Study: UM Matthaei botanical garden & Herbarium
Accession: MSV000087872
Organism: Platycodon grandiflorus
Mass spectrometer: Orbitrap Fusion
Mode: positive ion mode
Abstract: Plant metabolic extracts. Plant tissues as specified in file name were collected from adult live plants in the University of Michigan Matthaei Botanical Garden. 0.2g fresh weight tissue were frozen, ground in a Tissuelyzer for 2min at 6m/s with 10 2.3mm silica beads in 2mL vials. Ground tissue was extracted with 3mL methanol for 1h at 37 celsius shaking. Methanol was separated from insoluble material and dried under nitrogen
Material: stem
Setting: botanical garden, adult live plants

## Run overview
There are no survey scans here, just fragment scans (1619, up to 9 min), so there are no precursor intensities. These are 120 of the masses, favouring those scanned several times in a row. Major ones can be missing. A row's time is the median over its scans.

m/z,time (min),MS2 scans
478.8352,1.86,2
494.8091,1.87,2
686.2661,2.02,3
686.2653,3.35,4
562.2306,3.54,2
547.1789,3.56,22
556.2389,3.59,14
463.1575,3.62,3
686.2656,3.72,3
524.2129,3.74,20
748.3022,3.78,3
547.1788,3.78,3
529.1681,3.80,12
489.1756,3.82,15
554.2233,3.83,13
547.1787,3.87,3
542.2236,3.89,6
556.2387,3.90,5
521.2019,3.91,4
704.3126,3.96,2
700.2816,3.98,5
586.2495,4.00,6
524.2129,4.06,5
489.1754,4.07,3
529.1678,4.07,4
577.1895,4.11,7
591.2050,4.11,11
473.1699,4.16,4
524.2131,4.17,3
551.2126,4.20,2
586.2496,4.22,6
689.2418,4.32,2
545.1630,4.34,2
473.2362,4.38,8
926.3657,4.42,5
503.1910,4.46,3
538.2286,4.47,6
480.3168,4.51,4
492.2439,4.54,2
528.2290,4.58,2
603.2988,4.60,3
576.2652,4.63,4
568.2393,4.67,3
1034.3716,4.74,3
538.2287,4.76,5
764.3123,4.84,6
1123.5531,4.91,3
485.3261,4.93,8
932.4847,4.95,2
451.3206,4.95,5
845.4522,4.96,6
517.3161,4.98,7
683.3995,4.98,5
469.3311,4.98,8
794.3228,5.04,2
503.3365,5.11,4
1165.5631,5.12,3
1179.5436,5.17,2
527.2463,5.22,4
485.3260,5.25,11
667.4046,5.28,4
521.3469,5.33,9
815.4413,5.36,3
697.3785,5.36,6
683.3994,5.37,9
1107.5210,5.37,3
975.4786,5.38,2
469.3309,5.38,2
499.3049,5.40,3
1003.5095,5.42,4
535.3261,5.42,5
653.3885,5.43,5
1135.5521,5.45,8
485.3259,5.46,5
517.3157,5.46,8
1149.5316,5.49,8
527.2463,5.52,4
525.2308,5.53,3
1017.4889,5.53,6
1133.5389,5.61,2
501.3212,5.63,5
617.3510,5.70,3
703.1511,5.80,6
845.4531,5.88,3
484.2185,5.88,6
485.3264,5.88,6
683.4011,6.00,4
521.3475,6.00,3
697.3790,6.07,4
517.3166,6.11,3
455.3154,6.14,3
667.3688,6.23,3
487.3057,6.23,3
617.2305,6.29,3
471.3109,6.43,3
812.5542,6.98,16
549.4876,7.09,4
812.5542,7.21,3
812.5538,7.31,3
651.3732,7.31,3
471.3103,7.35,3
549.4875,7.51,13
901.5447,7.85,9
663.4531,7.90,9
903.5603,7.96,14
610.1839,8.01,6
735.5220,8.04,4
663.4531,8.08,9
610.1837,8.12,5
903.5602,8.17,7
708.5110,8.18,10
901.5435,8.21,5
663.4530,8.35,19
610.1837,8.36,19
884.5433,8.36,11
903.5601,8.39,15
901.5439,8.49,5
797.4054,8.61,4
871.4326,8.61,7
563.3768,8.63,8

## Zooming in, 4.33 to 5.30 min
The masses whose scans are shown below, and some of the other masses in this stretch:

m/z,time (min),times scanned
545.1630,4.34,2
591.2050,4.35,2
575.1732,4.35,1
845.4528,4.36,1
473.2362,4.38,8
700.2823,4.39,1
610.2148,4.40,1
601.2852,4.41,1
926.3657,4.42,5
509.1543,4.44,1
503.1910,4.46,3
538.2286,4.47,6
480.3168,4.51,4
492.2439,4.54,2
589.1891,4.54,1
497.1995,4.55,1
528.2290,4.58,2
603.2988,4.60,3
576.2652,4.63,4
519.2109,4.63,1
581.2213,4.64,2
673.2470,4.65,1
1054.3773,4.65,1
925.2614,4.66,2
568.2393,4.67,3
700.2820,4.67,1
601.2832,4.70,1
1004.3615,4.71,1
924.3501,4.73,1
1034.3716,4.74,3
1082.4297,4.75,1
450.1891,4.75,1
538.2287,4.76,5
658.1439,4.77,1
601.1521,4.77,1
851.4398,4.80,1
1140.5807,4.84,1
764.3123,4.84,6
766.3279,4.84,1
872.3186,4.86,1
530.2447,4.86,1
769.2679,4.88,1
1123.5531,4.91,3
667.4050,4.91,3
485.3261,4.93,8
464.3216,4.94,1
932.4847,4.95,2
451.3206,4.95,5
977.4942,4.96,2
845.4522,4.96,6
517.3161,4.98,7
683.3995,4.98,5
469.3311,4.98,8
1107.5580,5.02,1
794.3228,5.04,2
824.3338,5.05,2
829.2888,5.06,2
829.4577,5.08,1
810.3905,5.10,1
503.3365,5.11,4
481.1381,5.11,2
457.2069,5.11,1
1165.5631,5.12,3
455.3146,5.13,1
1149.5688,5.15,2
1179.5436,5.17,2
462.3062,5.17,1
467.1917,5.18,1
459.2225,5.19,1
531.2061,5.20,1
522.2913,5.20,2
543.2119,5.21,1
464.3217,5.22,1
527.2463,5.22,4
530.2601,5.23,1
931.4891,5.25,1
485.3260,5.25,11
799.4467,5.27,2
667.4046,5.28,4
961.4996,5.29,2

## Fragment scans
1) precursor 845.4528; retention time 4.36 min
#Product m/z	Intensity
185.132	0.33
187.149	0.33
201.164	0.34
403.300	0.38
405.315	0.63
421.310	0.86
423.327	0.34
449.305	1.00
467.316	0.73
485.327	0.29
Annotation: Likely formula C42H68O17 ([M+H]+, ion C42H69O17+).
Assigned peaks:
  185.132 = C14H17+
  187.149 = C14H19+
  201.164 = C15H21+
  403.300 = C29H39O+
  405.315 = C29H41O+
  421.310 = C29H41O2+
  423.327 = C29H43O2+
  449.305 = C30H41O3+
  467.316 = C30H43O4+
  485.327 = C30H45O5+

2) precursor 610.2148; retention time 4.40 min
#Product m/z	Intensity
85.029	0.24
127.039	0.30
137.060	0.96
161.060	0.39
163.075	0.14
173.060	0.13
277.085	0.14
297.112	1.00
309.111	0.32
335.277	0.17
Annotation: Best ion formula, uncertain: C32H33N3NaO8+. Another ion of the same compound would help confirm this.
Assigned peaks:
  85.029 = C4H5O2+
  127.039 = C6H7O3+
  137.060 = C8H9O2+
  161.060 = C10H9O2+
  163.075 = C10H11O2+
  173.060 = C11H9O2+
  277.085 = C18H13O3+
  297.112 = C18H17O4+

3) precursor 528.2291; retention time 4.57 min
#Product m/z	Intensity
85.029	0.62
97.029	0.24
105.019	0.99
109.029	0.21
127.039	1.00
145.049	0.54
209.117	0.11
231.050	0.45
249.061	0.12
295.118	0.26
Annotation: Likely formula C21H34O14 ([M+NH4]+, ion C21H38NO14+).
Assigned peaks:
  85.029 = C4H5O2+
  97.029 = C5H5O2+
  105.019 = C3H5O4+
  109.029 = C6H5O2+
  127.039 = C6H7O3+
  145.049 = C6H9O4+
  209.117 = C12H17O3+
  231.050 = C9H11O7+
  249.061 = C9H13O8+

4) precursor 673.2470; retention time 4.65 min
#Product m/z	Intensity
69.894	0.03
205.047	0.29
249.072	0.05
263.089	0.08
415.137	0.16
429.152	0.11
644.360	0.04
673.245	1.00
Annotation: Likely formula C32H42O14 ([M+Na]+, ion C32H42NaO14+).
Candidates for C32H42O14 [M+Na]+, with the chance of each:
  COc1cc(C(O)C(CO)Oc2c(OC)cc(C(O)C(CO)Oc3c(OC)cc(CC(O)CO)cc3OC)cc2OC)ccc1O 0.34
  COc1cc(C(O)C(CO)Oc2c(OC)cc(C(O)C(CO)Oc3c(OC)cc(C(C)O)cc3OC)cc2OC)cc(OC)c1O (in silico) 0.05
  none of these 0.61
Assigned peaks:
  205.047 = C9H10NaO4+
  249.072 = C11H14NaO5+
  263.089 = C12H16NaO5+
  673.245 = precursor

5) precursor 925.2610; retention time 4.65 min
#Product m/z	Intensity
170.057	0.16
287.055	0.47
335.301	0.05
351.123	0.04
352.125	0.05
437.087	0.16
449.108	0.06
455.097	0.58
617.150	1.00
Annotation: Best ion formula, uncertain: C39H50NaO24+. Another ion of the same compound would help confirm this.
Assigned peaks:
  170.057 = C8H10O4+•
  287.055 = C15H11O6+
  351.123 = C21H19O5+
  437.087 = C23H17O9+
  449.108 = C21H21O11+
  455.097 = C23H19O10+

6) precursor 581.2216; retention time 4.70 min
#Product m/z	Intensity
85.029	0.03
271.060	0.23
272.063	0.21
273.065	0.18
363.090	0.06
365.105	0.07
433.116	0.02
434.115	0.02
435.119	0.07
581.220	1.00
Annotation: Best ion formula, uncertain: C28H37O13+. A better scan would help confirm this.
Assigned peaks:
  85.029 = C4H5O2+
  271.060 = C15H11O5+
  581.220 = precursor

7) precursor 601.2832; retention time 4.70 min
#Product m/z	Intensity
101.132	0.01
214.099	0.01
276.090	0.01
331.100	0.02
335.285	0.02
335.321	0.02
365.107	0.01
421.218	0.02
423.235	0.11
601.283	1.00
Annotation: Likely formula C27H46O13 ([M+Na]+, ion C27H46NaO13+). A better scan would help confirm this.
Candidates for C27H46O13 [M+Na]+, with the chance of each:
  CC(=CCOC1OC(CO)C(O)C(O)C1O)CCC=C(C)C(O)CC=C(C)COC1OC(CO)C(O)C(O)C1O (in silico) 0.12
  none of these 0.88
Assigned peaks:
  101.132 = C7H17+
  331.100 = C12H20NaO9+
  365.107 = C14H21O11+
  421.218 = C21H34NaO7+ (C6H12O6 lost)
  601.283 = precursor

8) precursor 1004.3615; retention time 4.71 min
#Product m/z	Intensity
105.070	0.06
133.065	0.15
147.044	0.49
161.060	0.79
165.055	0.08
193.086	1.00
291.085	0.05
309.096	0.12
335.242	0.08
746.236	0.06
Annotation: Likely formula C44H58O25 ([M+NH4]+, ion C44H62NO25+).
Assigned peaks:
  105.070 = C8H9+
  133.065 = C9H9O+
  147.044 = C9H7O2+
  161.060 = C10H9O2+
  165.055 = C9H9O3+
  193.086 = C11H13O3+
  291.085 = C15H15O6+
  309.096 = C15H17O7+
  335.242 = C17H35O6+
  746.236 = C28H44NO22+

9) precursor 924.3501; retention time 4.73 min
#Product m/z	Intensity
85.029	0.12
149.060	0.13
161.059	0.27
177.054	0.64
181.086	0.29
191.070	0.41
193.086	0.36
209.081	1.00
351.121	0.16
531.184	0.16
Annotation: Best ion formula, uncertain: C43H58NO21+.
Assigned peaks:
  85.029 = C4H5O2+
  149.060 = C9H9O2+
  161.059 = C10H9O2+
  177.054 = C10H9O3+
  181.086 = C10H13O3+
  191.070 = C11H11O3+
  193.086 = C11H13O3+
  209.081 = C11H13O4+
  351.121 = C21H19O5+
  531.184 = C27H31O11+

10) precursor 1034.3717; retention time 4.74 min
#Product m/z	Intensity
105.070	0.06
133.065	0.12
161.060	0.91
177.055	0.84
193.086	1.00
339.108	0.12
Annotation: Likely formula C45H60O26 ([M+NH4]+, ion C45H64NO26+).
Assigned peaks:
  105.070 = C8H9+
  133.065 = C9H9O+
  161.060 = C10H9O2+
  177.055 = C10H9O3+
  193.086 = C11H13O3+
  339.108 = C16H19O8+

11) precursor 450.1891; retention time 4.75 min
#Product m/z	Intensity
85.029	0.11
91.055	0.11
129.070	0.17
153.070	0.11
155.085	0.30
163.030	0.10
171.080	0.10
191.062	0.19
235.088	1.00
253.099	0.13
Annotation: Best ion formula, uncertain: C26H28NO6+. A better scan would help confirm this. Much of the strong signal is not assigned to this ion.

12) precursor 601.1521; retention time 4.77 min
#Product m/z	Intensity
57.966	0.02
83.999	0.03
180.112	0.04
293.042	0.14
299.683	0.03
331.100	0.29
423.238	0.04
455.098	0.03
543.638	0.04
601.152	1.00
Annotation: Composition C27H30NaO14+; not identified further.
Candidates for C27H30O14 [M+Na]+, with the chance of each:
  Rhoifolin, CC1OC(OC2C(Oc3cc(O)c4c(=O)cc(-c5ccc(O)cc5)oc4c3)OC(CO)C(O)C2O)C(O)C(O)C1O 0.14
  CC1OC(OCC2OC(Oc3cc(O)c4c(=O)c(O)c(-c5ccccc5)oc4c3)C(O)C(O)C2O)C(O)C(O)C1O 0.08
  CC1OC(OCC2OC(Oc3c(-c4ccccc4)oc4cc(O)cc(O)c4c3=O)C(O)C(O)C2O)C(O)C(O)C1O 0.07
  CC1OC(OCC2OC(Oc3ccc(-c4coc5cc(O)cc(O)c5c4=O)cc3)C(O)C(O)C2O)C(O)C(O)C1O 0.05
  none of these 0.66
Assigned peaks:
  293.042 = C15H10NaO5+
  331.100 = C12H20NaO9+
  455.098 = C23H19O10+
  601.152 = precursor

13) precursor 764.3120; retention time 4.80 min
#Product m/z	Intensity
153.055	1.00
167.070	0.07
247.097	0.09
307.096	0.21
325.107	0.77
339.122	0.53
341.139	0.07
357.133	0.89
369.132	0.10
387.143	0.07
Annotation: [M+NH4]+ of C37H46O16; a weak lead is COc1cc(C(O)C(CO)Oc2c(OC)cc(C3Oc4c(OC)cc(C=CCO)cc4C3COC3OC(CO)C(O)C(O)C3O)cc2OC)ccc1O or something close to it. Likely class: 2-arylbenzofuran flavonoids.
Candidates for C37H46O16 [M+NH4]+, with the chance of each:
  COc1cc(C(O)C(CO)Oc2c(OC)cc(C3Oc4c(OC)cc(C=CCO)cc4C3COC3OC(CO)C(O)C(O)C3O)cc2OC)ccc1O 0.13
  COc1cc(C(O)C(CO)Oc2c(OC)cc(C3Oc4c(OC)cc(C=CCO)cc4C3CO)cc2OC)ccc1OC1OC(CO)C(O)C(O)C1O (in silico) 0.03
  none of these 0.84
Assigned peaks:
  153.055 = C8H9O3+
  167.070 = C9H11O3+
  247.097 = C14H15O4+
  307.096 = C19H15O4+
  325.107 = C19H17O5+
  339.122 = C20H19O5+
  341.139 = C20H21O5+
  357.133 = C20H21O6+
  369.132 = C21H21O6+
  387.143 = C21H23O7+

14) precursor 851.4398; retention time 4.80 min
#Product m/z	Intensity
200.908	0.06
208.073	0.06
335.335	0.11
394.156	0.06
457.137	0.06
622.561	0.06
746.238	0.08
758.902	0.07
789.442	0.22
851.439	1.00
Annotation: Best ion formula, uncertain: C42H68NaO16+.

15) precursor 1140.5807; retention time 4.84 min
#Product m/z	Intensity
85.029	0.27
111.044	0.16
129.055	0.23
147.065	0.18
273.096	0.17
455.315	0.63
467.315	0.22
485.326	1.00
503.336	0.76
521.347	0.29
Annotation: Likely formula C53H86O25 ([M+NH4]+, ion C53H90NO25+). Likely class: Prenol lipids.
Assigned peaks:
  85.029 = C4H5O2+
  111.044 = C6H7O2+
  129.055 = C6H9O3+
  147.065 = C6H11O4+
  273.096 = C12H17O7+
  455.315 = C29H43O4+
  467.315 = C30H43O4+
  485.326 = C30H45O5+
  503.336 = C30H47O6+

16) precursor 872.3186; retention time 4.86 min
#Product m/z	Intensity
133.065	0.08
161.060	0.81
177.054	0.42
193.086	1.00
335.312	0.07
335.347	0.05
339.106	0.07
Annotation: Likely formula C39H50O21 ([M+NH4]+, ion C39H54NO21+).
Assigned peaks:
  133.065 = C9H9O+
  161.060 = C10H9O2+
  177.054 = C10H9O3+
  193.086 = C11H13O3+
  339.106 = C16H19O8+

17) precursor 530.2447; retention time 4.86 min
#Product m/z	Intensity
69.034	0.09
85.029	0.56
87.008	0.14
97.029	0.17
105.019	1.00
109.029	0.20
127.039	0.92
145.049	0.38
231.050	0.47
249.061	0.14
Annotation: Likely formula C21H36O14 ([M+NH4]+, ion C21H40NO14+).
Assigned peaks:
  69.034 = C4H5O+
  85.029 = C4H5O2+
  87.008 = C3H3O3+
  97.029 = C5H5O2+
  105.019 = C3H5O4+
  109.029 = C6H5O2+
  127.039 = C6H7O3+
  145.049 = C6H9O4+
  231.050 = C9H11O7+
  249.061 = C9H13O8+

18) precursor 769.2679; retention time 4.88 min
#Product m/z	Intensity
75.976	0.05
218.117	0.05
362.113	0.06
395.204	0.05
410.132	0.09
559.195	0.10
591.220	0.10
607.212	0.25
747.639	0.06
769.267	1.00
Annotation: Appears at about the same time as scan 13, and the two masses fit one molecule, C37H46O16, as [M+NH4]+ there and [M+Na]+ here. That would make the ion C37H46NaO16+.
Assigned peaks:
  362.113 = C20H19NaO5+•
  395.204 = C19H32NaO7+
  559.195 = C30H32NaO9+
  607.212 = C31H36NaO11+ (C6H10O5 lost)
  769.267 = precursor

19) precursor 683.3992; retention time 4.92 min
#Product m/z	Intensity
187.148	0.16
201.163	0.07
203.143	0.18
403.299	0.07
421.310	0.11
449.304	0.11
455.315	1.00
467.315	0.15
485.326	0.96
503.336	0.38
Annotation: Likely formula C36H58O12 ([M+H]+, ion C36H59O12+).
Assigned peaks:
  187.148 = C14H19+
  201.163 = C15H21+
  203.143 = C14H19O+
  455.315 = C29H43O4+
  485.326 = C30H45O5+ (C6H14O7 lost)
  503.336 = C30H47O6+ (C6H12O6 lost)

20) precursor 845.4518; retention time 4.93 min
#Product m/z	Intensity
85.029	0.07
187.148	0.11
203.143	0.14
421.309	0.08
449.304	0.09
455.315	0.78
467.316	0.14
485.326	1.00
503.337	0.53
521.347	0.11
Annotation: Likely formula C42H68O17 ([M+H]+, ion C42H69O17+).
Candidates for C42H68O17 [M+H]+, with the chance of each:
  Platycoside K, CC1(C)CCC2(C(=O)O)C(O)CC3(C)C(=CCC4C5(C)CC(O)C(OC6OC(CO)C(O)C(OC7OC(CO)C(O)C(O)C7O)C6O)C(CO)(CO)C5CCC43C)C2C1 0.24
  CC1(C)CCC2(C(=O)O)C(O)CC3(C)C(=CCC4C5(C)CC(O)C(OC6OC(CO)C(O)C(O)C6OC6OC(CO)C(O)C(O)C6O)C(CO)(CO)C5CCC43C)C2C1 0.07
  none of these 0.69
Assigned peaks:
  85.029 = C4H5O2+
  187.148 = C14H19+
  203.143 = C14H19O+
  421.309 = C29H41O2+
  449.304 = C30H41O3+
  455.315 = C29H43O4+
  467.316 = C30H43O4+
  485.326 = C30H45O5+
  503.337 = C30H47O6+
  521.347 = C30H49O7+

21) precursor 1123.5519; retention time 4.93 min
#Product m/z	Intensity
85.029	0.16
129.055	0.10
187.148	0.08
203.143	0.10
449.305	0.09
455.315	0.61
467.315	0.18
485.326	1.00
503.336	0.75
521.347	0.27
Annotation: Elutes with scan 15, and together they fit one molecule, C53H86O25, as [M+NH4]+ there and [M+H]+ here. That would make the ion C53H87O25+.
Assigned peaks:
  85.029 = C4H5O2+
  129.055 = C6H9O3+
  187.148 = C14H19+
  203.143 = C14H19O+
  449.305 = C30H41O3+
  455.315 = C29H43O4+
  467.315 = C30H43O4+
  485.326 = C30H45O5+
  503.336 = C30H47O6+

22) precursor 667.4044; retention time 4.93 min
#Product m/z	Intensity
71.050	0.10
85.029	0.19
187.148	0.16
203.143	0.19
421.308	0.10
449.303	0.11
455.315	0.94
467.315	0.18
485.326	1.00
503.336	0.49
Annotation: Likely formula C36H58O11 ([M+H]+, ion C36H59O11+).
Assigned peaks:
  71.050 = C4H7O+
  85.029 = C4H5O2+
  187.148 = C14H19+
  203.143 = C14H19O+
  455.315 = C29H43O4+
  485.326 = C30H45O5+ (C6H14O6 lost)
  503.336 = C30H47O6+ (C6H12O5 lost)

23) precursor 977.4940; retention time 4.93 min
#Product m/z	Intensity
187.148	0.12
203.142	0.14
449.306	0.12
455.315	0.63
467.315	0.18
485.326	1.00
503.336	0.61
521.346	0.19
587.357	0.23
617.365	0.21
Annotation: Likely formula C47H76O21 ([M+H]+, ion C47H77O21+).
Assigned peaks:
  187.148 = C14H19+
  203.142 = C14H19O+
  449.306 = C30H41O3+
  455.315 = C29H43O4+
  467.315 = C30H43O4+
  485.326 = C30H45O5+
  503.336 = C30H47O6+
  587.357 = C34H51O8+

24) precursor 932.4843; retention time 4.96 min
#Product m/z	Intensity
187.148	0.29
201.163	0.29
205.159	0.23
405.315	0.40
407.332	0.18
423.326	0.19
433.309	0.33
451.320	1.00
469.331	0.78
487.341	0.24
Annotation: Likely formula C45H70O19 ([M+NH4]+, ion C45H74NO19+).
Assigned peaks:
  187.148 = C14H19+
  201.163 = C15H21+
  205.159 = C14H21O+
  405.315 = C29H41O+
  407.332 = C29H43O+
  423.326 = C29H43O2+
  433.309 = C30H41O2+
  451.320 = C30H43O3+
  469.331 = C30H45O4+
  487.341 = C30H47O5+

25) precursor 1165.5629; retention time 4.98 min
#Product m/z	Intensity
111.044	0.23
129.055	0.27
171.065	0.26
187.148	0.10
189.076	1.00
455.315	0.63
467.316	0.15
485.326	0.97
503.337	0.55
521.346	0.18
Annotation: Likely formula C55H88O26 ([M+H]+, ion C55H89O26+). Likely class: Prenol lipids.
Assigned peaks:
  111.044 = C6H7O2+
  129.055 = C6H9O3+
  171.065 = C8H11O4+
  187.148 = C14H19+
  189.076 = C8H13O5+
  455.315 = C29H43O4+
  467.316 = C30H43O4+
  485.326 = C30H45O5+
  503.337 = C30H47O6+

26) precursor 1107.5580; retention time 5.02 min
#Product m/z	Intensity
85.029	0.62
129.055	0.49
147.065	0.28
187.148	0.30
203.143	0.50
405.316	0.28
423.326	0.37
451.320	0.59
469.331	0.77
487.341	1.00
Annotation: [M+H]+ of C53H86O24; a weak lead is CC1(C)CCC2(C(=O)OC3OC(CO)C(O)C(O)C3O)CCC3(C)C(=CCC4C5(C)CC(O)C(OC6OC(CO)C(O)C(OC7OC(CO)C(OC8OCC(O)C(O)C8O)C(O)C7O)C6O)C(C)(CO)C5CCC43C)C2C1 or something close to it.
Assigned peaks:
  85.029 = C4H5O2+
  129.055 = C6H9O3+
  147.065 = C6H11O4+
  187.148 = C14H19+
  203.143 = C14H19O+
  405.316 = C29H41O+
  423.326 = C29H43O2+
  451.320 = C30H43O3+
  469.331 = C30H45O4+
  487.341 = C30H47O5+

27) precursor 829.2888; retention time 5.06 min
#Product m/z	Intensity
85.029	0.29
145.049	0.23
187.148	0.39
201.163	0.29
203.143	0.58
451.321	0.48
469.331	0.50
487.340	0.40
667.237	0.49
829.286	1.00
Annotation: Likely formula C39H50O18 ([M+Na]+, ion C39H50NaO18+). A better scan would help confirm this.
Candidates for C39H50O18 [M+Na]+, with the chance of each:
  COc1cc(C2OCC3C(c4cc(OC)c(OC(CO)C(O)c5cc(OC)c(OC6OC(CO)C(O)C(O)C6O)c(OC)c5)c(OC)c4)OCC23)cc(OC)c1O 0.26
  COc1cc(C(O)C(CO)Oc2c(OC)cc(C3OCC4C(c5cc(OC)c(OC6OC(CO)C(O)C(O)C6O)c(OC)c5)OCC34)cc2OC)cc(OC)c1O 0.06
  none of these 0.68
Assigned peaks:
  85.029 = C4H5O2+
  145.049 = C6H9O4+
  187.148 = C14H19+
  201.163 = C15H21+
  203.143 = C14H19O+
  451.321 = C30H43O3+
  667.237 = C33H40NaO13+ (C6H10O5 lost)
  829.286 = precursor

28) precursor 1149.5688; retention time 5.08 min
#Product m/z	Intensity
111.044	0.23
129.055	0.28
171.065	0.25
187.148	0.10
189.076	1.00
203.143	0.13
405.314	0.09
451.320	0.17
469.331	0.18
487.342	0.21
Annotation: Composition C55H89O25+; not identified further.
Assigned peaks:
  111.044 = C6H7O2+
  129.055 = C6H9O3+
  171.065 = C8H11O4+
  187.148 = C14H19+
  189.076 = C8H13O5+
  203.143 = C14H19O+
  405.314 = C29H41O+
  451.320 = C30H43O3+
  469.331 = C30H45O4+
  487.342 = C30H47O5+

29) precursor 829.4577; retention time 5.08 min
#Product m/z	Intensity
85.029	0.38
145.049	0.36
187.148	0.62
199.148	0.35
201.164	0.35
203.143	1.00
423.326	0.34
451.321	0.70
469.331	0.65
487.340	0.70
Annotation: [M+H]+ of C42H68O16; a weak lead is CC1(C)CCC2(C(=O)OC3OC(CO)C(O)C(O)C3O)CCC3(C)C(=CCC4C5(C)CC(O)C(OC6OC(CO)C(O)C(O)C6O)C(C)(CO)C5CCC43C)C2C1O or something close to it.
Assigned peaks:
  85.029 = C4H5O2+
  145.049 = C6H9O4+
  187.148 = C14H19+
  199.148 = C15H19+
  201.164 = C15H21+
  203.143 = C14H19O+
  423.326 = C29H43O2+
  451.321 = C30H43O3+
  469.331 = C30H45O4+
  487.340 = C30H47O5+

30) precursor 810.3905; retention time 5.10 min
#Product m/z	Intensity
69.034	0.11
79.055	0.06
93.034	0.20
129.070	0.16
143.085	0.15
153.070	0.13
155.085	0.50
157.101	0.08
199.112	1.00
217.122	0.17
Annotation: By mass alone: 157.101 C12H13+, 155.085 C12H11+, 143.085 C11H11+, 129.070 C10H9+, 93.034 C6H5O+, 79.055 C6H7+, 69.034 C4H5O+.

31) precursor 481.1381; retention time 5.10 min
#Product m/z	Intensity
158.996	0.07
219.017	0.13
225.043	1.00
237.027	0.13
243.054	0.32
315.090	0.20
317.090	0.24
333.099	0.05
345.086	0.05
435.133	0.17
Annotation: Reads as siloxane background ion.

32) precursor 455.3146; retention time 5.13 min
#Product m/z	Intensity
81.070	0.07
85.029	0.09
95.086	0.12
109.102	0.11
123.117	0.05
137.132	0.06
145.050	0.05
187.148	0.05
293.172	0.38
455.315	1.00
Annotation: By mass alone: 137.132 C10H17+, 123.117 C9H15+, 109.102 C8H13+, 95.086 C7H11+, 85.029 C4H5O2+, 81.070 C6H9+.

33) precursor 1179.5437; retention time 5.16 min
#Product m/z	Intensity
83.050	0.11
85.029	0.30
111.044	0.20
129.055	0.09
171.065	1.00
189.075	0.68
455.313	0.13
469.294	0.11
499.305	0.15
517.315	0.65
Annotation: Composition C55H87O27+; not identified further.
Assigned peaks:
  83.050 = C5H7O+
  85.029 = C4H5O2+
  111.044 = C6H7O2+
  129.055 = C6H9O3+
  171.065 = C8H11O4+
  189.075 = C8H13O5+
  455.313 = C29H43O4+
  469.294 = C29H41O5+
  499.305 = C30H43O6+
  517.315 = C30H45O7+

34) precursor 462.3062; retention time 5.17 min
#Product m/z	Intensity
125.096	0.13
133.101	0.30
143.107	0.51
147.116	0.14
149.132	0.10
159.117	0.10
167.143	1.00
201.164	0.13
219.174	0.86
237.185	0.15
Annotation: Likely formula C23H40O8 ([M+NH4]+, ion C23H44NO8+).
Assigned peaks:
  125.096 = C8H13O+
  133.101 = C10H13+
  143.107 = C8H15O2+
  147.116 = C11H15+
  149.132 = C11H17+
  159.117 = C12H15+
  167.143 = C11H19O+
  201.164 = C15H21+
  219.174 = C15H23O+
  237.185 = C15H25O2+

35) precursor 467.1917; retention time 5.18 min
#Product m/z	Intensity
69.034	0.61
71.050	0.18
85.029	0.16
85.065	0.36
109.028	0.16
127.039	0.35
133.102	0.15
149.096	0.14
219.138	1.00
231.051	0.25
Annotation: Composition C23H31O10+; not identified further.
Assigned peaks:
  69.034 = C4H5O+
  71.050 = C4H7O+
  85.029 = C4H5O2+
  85.065 = C5H9O+
  109.028 = C6H5O2+
  127.039 = C6H7O3+
  133.102 = C10H13+
  149.096 = C10H13O+
  219.138 = C14H19O2+
  231.051 = C9H11O7+

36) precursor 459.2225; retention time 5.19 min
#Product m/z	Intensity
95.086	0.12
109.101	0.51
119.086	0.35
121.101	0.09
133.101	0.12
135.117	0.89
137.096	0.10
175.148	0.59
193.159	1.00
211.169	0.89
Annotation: [M+H]+ of C22H34O10; a weak lead is CC1=CC(=O)CC(C)(C)C1CCC(C)OC1OC(COC(=O)CC(=O)O)C(O)C(O)C1O or something close to it. Likely class: Fatty Acyls.
Assigned peaks:
  95.086 = C7H11+
  109.101 = C8H13+
  119.086 = C9H11+
  121.101 = C9H13+
  133.101 = C10H13+
  135.117 = C10H15+
  137.096 = C9H13O+
  175.148 = C13H19+
  193.159 = C13H21O+
  211.169 = C13H23O2+

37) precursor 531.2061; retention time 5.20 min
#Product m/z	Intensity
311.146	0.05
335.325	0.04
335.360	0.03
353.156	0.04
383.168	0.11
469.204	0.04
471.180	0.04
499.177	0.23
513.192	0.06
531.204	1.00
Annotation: Likely formula C22H36O13 ([M+Na]+, ion C22H36NaO13+).
Assigned peaks:
  311.146 = C14H24NaO6+
  353.156 = C16H26NaO7+ (C6H10O6 lost)
  383.168 = C17H28NaO8+ (C5H8O5 lost)
  469.204 = C21H34NaO10+ (CH2O3 lost)
  499.177 = C21H32NaO12+ (CH4O lost)
  513.192 = C22H34NaO12+ (H2O lost)
  531.204 = precursor

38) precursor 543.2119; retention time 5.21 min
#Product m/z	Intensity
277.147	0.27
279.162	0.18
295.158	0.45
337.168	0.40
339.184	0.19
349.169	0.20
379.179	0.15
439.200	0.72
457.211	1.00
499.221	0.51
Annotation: Neutral losses: CO2 to 499.221, C3H2O3 to 457.211.

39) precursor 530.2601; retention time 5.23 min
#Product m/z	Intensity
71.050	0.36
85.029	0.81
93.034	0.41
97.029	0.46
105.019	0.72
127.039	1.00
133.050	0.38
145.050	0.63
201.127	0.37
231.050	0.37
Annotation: Likely formula C25H36O11 ([M+NH4]+, ion C25H40NO11+).
Assigned peaks:
  71.050 = C4H7O+
  85.029 = C4H5O2+
  93.034 = C6H5O+
  97.029 = C5H5O2+
  105.019 = C3H5O4+
  127.039 = C6H7O3+
  133.050 = C5H9O4+
  145.050 = C6H9O4+
  201.127 = C14H17O+
  231.050 = C9H11O7+

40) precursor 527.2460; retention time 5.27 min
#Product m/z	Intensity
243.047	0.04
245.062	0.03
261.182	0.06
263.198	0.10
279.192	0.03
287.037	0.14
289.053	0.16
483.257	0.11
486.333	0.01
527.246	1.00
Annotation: Likely formula C24H40O11 ([M+Na]+, ion C24H40NaO11+).
Assigned peaks:
  243.047 = C8H12NaO7+
  245.062 = C8H14NaO7+
  261.182 = C15H26NaO2+
  263.198 = C15H28NaO2+
  279.192 = C15H28NaO3+
  287.037 = C9H12NaO9+
  289.053 = C9H14NaO9+
  483.257 = C23H40NaO9+ (CO2 lost)
  527.246 = precursor

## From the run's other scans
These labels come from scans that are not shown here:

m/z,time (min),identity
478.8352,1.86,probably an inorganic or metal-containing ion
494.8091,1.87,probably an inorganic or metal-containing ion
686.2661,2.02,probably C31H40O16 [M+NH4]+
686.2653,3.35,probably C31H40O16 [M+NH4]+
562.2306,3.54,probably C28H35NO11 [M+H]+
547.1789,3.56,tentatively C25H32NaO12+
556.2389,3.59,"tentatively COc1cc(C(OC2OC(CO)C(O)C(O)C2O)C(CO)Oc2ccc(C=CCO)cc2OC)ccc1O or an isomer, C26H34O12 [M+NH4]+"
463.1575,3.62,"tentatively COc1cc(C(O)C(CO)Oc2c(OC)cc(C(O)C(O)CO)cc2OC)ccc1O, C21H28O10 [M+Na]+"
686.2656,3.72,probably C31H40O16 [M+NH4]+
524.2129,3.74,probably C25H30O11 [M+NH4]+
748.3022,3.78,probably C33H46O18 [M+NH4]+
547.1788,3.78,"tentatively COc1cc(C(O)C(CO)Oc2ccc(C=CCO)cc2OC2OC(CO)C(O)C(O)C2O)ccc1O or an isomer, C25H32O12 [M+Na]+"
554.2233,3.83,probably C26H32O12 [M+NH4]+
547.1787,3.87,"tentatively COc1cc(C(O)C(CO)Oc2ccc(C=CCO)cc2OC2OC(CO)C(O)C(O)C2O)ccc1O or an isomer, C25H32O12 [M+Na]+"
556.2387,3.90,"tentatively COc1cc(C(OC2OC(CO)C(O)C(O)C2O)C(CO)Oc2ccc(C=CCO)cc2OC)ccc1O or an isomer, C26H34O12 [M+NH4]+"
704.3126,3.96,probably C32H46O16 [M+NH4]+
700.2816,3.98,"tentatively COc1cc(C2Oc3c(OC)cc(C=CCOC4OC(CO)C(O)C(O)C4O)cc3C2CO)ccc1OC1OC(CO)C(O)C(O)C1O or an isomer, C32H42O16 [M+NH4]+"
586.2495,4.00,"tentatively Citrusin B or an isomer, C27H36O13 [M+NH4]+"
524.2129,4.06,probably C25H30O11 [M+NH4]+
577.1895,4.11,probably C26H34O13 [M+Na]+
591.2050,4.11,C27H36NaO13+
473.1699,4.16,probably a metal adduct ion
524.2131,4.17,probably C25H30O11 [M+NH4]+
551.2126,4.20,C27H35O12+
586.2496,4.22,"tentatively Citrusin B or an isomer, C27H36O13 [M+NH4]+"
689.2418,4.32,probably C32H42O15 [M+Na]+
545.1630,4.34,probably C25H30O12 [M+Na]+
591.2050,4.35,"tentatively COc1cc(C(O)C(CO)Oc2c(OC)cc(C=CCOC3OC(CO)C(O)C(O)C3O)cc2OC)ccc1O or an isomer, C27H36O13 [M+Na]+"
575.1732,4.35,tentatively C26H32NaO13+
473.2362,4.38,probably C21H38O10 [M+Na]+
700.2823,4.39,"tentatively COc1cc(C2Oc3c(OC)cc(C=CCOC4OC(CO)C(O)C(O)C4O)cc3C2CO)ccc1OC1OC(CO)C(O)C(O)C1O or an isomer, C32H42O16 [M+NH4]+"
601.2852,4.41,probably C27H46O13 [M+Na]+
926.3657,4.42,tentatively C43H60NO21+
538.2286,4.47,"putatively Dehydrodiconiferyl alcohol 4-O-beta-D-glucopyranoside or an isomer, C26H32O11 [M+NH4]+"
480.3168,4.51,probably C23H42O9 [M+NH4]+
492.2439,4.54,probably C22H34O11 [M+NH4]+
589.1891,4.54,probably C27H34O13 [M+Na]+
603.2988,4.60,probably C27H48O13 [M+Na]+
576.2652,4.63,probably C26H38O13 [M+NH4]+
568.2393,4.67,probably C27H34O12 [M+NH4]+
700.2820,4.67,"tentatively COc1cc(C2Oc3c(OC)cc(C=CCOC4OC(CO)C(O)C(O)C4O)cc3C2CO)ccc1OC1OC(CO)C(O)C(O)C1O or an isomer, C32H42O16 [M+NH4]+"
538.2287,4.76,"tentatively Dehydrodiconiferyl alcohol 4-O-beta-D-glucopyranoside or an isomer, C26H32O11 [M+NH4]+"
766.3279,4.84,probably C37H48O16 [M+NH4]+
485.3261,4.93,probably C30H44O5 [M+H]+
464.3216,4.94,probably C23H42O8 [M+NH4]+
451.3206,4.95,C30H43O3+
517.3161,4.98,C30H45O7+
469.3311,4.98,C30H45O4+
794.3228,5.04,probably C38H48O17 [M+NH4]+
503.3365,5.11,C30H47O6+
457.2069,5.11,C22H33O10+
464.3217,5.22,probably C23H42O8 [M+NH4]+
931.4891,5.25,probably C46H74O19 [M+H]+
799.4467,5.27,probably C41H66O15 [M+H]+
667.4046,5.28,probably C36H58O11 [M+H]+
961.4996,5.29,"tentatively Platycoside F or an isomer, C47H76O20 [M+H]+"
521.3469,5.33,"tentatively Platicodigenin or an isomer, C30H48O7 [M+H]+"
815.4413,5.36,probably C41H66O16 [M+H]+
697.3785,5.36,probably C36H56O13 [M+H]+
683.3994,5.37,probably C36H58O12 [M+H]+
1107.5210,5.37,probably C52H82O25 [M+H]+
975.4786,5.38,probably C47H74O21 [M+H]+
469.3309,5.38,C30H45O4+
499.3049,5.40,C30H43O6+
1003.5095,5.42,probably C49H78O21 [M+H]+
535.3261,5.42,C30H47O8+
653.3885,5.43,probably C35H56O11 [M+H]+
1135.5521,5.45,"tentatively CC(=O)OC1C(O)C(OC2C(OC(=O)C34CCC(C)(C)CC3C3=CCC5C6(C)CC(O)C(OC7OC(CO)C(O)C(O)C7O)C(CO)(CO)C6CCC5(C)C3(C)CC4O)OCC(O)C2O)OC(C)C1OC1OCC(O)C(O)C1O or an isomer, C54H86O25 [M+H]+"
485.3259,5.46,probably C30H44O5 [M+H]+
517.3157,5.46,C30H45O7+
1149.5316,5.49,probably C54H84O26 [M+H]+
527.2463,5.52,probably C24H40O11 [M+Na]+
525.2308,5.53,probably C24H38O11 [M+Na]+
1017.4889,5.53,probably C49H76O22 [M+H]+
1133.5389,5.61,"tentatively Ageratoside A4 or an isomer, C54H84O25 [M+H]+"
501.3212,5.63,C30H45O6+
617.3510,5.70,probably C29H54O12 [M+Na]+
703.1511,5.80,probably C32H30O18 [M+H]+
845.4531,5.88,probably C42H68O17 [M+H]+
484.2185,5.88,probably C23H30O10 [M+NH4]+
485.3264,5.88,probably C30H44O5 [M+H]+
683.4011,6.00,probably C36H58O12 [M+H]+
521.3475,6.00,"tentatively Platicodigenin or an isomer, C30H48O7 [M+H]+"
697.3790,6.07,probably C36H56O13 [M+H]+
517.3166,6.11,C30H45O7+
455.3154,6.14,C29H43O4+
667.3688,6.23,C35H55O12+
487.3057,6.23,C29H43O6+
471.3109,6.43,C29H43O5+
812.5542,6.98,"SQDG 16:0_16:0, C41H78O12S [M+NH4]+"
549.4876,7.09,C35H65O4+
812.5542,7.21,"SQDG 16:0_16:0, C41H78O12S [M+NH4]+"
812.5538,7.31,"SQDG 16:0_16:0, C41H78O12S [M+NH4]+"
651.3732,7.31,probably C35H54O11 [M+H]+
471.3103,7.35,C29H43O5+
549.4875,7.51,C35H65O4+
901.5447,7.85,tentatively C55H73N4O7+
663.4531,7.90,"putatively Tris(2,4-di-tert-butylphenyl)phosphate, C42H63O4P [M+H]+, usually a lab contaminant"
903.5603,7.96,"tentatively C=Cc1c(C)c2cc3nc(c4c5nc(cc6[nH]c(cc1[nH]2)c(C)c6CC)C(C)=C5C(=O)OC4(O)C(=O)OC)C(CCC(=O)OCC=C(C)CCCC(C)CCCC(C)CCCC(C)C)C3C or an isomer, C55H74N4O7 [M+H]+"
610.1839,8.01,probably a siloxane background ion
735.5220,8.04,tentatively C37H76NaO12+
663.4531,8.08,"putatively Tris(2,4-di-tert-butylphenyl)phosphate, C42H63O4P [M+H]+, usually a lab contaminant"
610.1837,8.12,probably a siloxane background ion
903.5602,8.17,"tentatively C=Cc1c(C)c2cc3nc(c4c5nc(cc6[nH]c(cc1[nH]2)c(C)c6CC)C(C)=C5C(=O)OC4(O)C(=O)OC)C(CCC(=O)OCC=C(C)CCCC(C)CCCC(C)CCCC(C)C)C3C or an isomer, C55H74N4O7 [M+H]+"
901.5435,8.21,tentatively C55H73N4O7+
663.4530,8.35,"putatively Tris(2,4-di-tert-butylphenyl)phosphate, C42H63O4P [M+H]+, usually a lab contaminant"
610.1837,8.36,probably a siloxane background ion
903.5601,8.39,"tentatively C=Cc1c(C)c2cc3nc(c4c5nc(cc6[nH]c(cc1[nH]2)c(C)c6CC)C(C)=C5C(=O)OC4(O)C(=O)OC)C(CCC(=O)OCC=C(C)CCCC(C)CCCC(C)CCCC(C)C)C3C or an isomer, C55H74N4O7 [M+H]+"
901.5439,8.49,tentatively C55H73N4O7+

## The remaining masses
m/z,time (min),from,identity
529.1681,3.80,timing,probably [M+Na]+ of the molecule that gives 524.2129 (C25H30O11)
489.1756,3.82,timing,probably [M+H-H2O]+ of the molecule that gives 524.2129 (C25H30O11)
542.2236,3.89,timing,probably [M+NH4]+ of the molecule that gives 547.1787 (C25H32O12)
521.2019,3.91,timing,probably [M+H-H2O]+ of the molecule that gives 556.2387 (C26H34O12)
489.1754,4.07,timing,probably [M+H-H2O]+ of the molecule that gives 524.2129 (C25H30O11)
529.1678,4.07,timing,probably [M+Na]+ of the molecule that gives 524.2129 (C25H30O11)
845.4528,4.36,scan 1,probably C42H68O17 [M+H]+
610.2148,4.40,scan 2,tentatively C32H33N3NaO8+
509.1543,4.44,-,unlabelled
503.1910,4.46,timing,probably [M+H-H2O]+ of the molecule that gives 538.2286 (C26H32O11)
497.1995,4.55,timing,probably [M+Na]+ of the molecule that gives 492.2439 (C22H34O11)
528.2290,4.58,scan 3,probably C21H34O14 [M+NH4]+
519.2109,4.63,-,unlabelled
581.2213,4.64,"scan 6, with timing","tentatively C28H37O13+, though it may just be [M+Na]+ of the molecule that gives 576.2652 (C26H38O13)"
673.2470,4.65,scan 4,probably C32H42O14 [M+Na]+
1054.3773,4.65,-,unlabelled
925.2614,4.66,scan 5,tentatively C39H50NaO24+
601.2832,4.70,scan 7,probably C27H46O13 [M+Na]+
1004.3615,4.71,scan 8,probably C44H58O25 [M+NH4]+
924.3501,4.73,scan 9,tentatively C43H58NO21+
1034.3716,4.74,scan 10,probably C45H60O26 [M+NH4]+
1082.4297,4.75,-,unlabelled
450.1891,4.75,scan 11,tentatively C26H28NO6+ (the spectrum may be mixed)
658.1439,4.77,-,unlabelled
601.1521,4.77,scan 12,C27H30NaO14+
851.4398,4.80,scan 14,tentatively C42H68NaO16+
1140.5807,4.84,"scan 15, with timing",probably [M+NH4]+ of the molecule that gives 1123.5531 (C53H86O25)
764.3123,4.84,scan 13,"tentatively COc1cc(C(O)C(CO)Oc2c(OC)cc(C3Oc4c(OC)cc(C=CCO)cc4C3COC3OC(CO)C(O)C(O)C3O)cc2OC)ccc1O or an isomer, C37H46O16 [M+NH4]+"
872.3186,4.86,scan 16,probably C39H50O21 [M+NH4]+
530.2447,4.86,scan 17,probably C21H36O14 [M+NH4]+
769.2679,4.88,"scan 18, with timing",probably [M+Na]+ of the molecule that gives 764.3123 (C37H46O16)
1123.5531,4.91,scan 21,probably C53H86O25 [M+H]+
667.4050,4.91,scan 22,probably C36H58O11 [M+H]+
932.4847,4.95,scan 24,probably C45H70O19 [M+NH4]+
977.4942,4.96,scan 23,probably C47H76O21 [M+H]+
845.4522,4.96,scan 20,probably C42H68O17 [M+H]+
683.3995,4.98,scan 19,probably C36H58O12 [M+H]+
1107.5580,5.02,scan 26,"tentatively CC1(C)CCC2(C(=O)OC3OC(CO)C(O)C(O)C3O)CCC3(C)C(=CCC4C5(C)CC(O)C(OC6OC(CO)C(O)C(OC7OC(CO)C(OC8OCC(O)C(O)C8O)C(O)C7O)C6O)C(C)(CO)C5CCC43C)C2C1 or an isomer, C53H86O24 [M+H]+"
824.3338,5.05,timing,probably [M+NH4]+ of the molecule that gives 829.2888 (C39H50O18)
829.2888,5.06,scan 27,probably C39H50O18 [M+Na]+
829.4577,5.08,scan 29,"tentatively CC1(C)CCC2(C(=O)OC3OC(CO)C(O)C(O)C3O)CCC3(C)C(=CCC4C5(C)CC(O)C(OC6OC(CO)C(O)C(O)C6O)C(C)(CO)C5CCC43C)C2C1O or an isomer, C42H68O16 [M+H]+"
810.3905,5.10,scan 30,unlabelled
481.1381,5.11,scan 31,probably a siloxane background ion
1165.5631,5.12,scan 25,probably C55H88O26 [M+H]+
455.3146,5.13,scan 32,unlabelled
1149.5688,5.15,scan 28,C55H89O25+
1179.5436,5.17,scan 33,C55H87O27+
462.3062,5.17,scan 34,probably C23H40O8 [M+NH4]+
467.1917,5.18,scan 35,C23H31O10+
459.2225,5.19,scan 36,"tentatively CC1=CC(=O)CC(C)(C)C1CCC(C)OC1OC(COC(=O)CC(=O)O)C(O)C(O)C1O or an isomer, C22H34O10 [M+H]+"
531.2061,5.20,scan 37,probably C22H36O13 [M+Na]+
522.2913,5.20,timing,probably [M+NH4]+ of the molecule that gives 527.2463 (C24H40O11)
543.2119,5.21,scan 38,unlabelled
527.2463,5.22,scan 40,probably C24H40O11 [M+Na]+
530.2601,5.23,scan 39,probably C25H36O11 [M+NH4]+
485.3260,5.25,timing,probably [M+H-2H2O]+ of the molecule that gives 521.3469 (tentatively Platicodigenin or an isomer)
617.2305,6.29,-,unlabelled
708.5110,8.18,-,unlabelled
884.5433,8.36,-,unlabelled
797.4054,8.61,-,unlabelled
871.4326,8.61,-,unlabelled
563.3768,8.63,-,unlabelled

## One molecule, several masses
- At 3.74 min, 3 masses probably come from one molecule, C25H30O11: 524.2129 [M+NH4]+, 529.1681 [M+Na]+ and 489.1756 [M+H-H2O]+.
- At 3.87 min, 2 masses probably come from one molecule, tentatively COc1cc(C(O)C(CO)Oc2ccc(C=CCO)cc2OC2OC(CO)C(O)C(O)C2O)ccc1O or an isomer (C25H32O12): 547.1787 [M+Na]+ and 542.2236 [M+NH4]+.
- At 3.90 min, 2 masses probably come from one molecule, tentatively COc1cc(C(OC2OC(CO)C(O)C(O)C2O)C(CO)Oc2ccc(C=CCO)cc2OC)ccc1O or an isomer (C26H34O12): 556.2387 [M+NH4]+ and 521.2019 [M+H-H2O]+.
- At 4.06 min, 3 masses probably come from one molecule, C25H30O11: 524.2129 [M+NH4]+, 529.1678 [M+Na]+ and 489.1754 [M+H-H2O]+.
- At 4.47 min, 2 masses probably come from one molecule, putatively Dehydrodiconiferyl alcohol 4-O-beta-D-glucopyranoside or an isomer (C26H32O11): 538.2286 [M+NH4]+ and 503.1910 [M+H-H2O]+.
- At 4.54 min, 2 masses probably come from one molecule, C22H34O11: 492.2439 [M+NH4]+ and 497.1995 [M+Na]+.
- At 4.84 min, 2 masses probably come from one molecule, tentatively COc1cc(C(O)C(CO)Oc2c(OC)cc(C3Oc4c(OC)cc(C=CCO)cc4C3COC3OC(CO)C(O)C(O)C3O)cc2OC)ccc1O or an isomer (C37H46O16): 764.3123 [M+NH4]+ and 769.2679 [M+Na]+.
- At 4.91 min, 2 masses probably come from one molecule, C53H86O25: 1123.5531 [M+H]+ and 1140.5807 [M+NH4]+.
- At 5.06 min, 2 masses probably come from one molecule, C39H50O18: 829.2888 [M+Na]+ and 824.3338 [M+NH4]+.
- At 5.22 min, 2 masses probably come from one molecule, C24H40O11: 527.2463 [M+Na]+ and 522.2913 [M+NH4]+.
- At 5.33 min, 2 masses probably come from one molecule, tentatively Platicodigenin or an isomer (C30H48O7): 521.3469 [M+H]+ and 485.3260 [M+H-2H2O]+.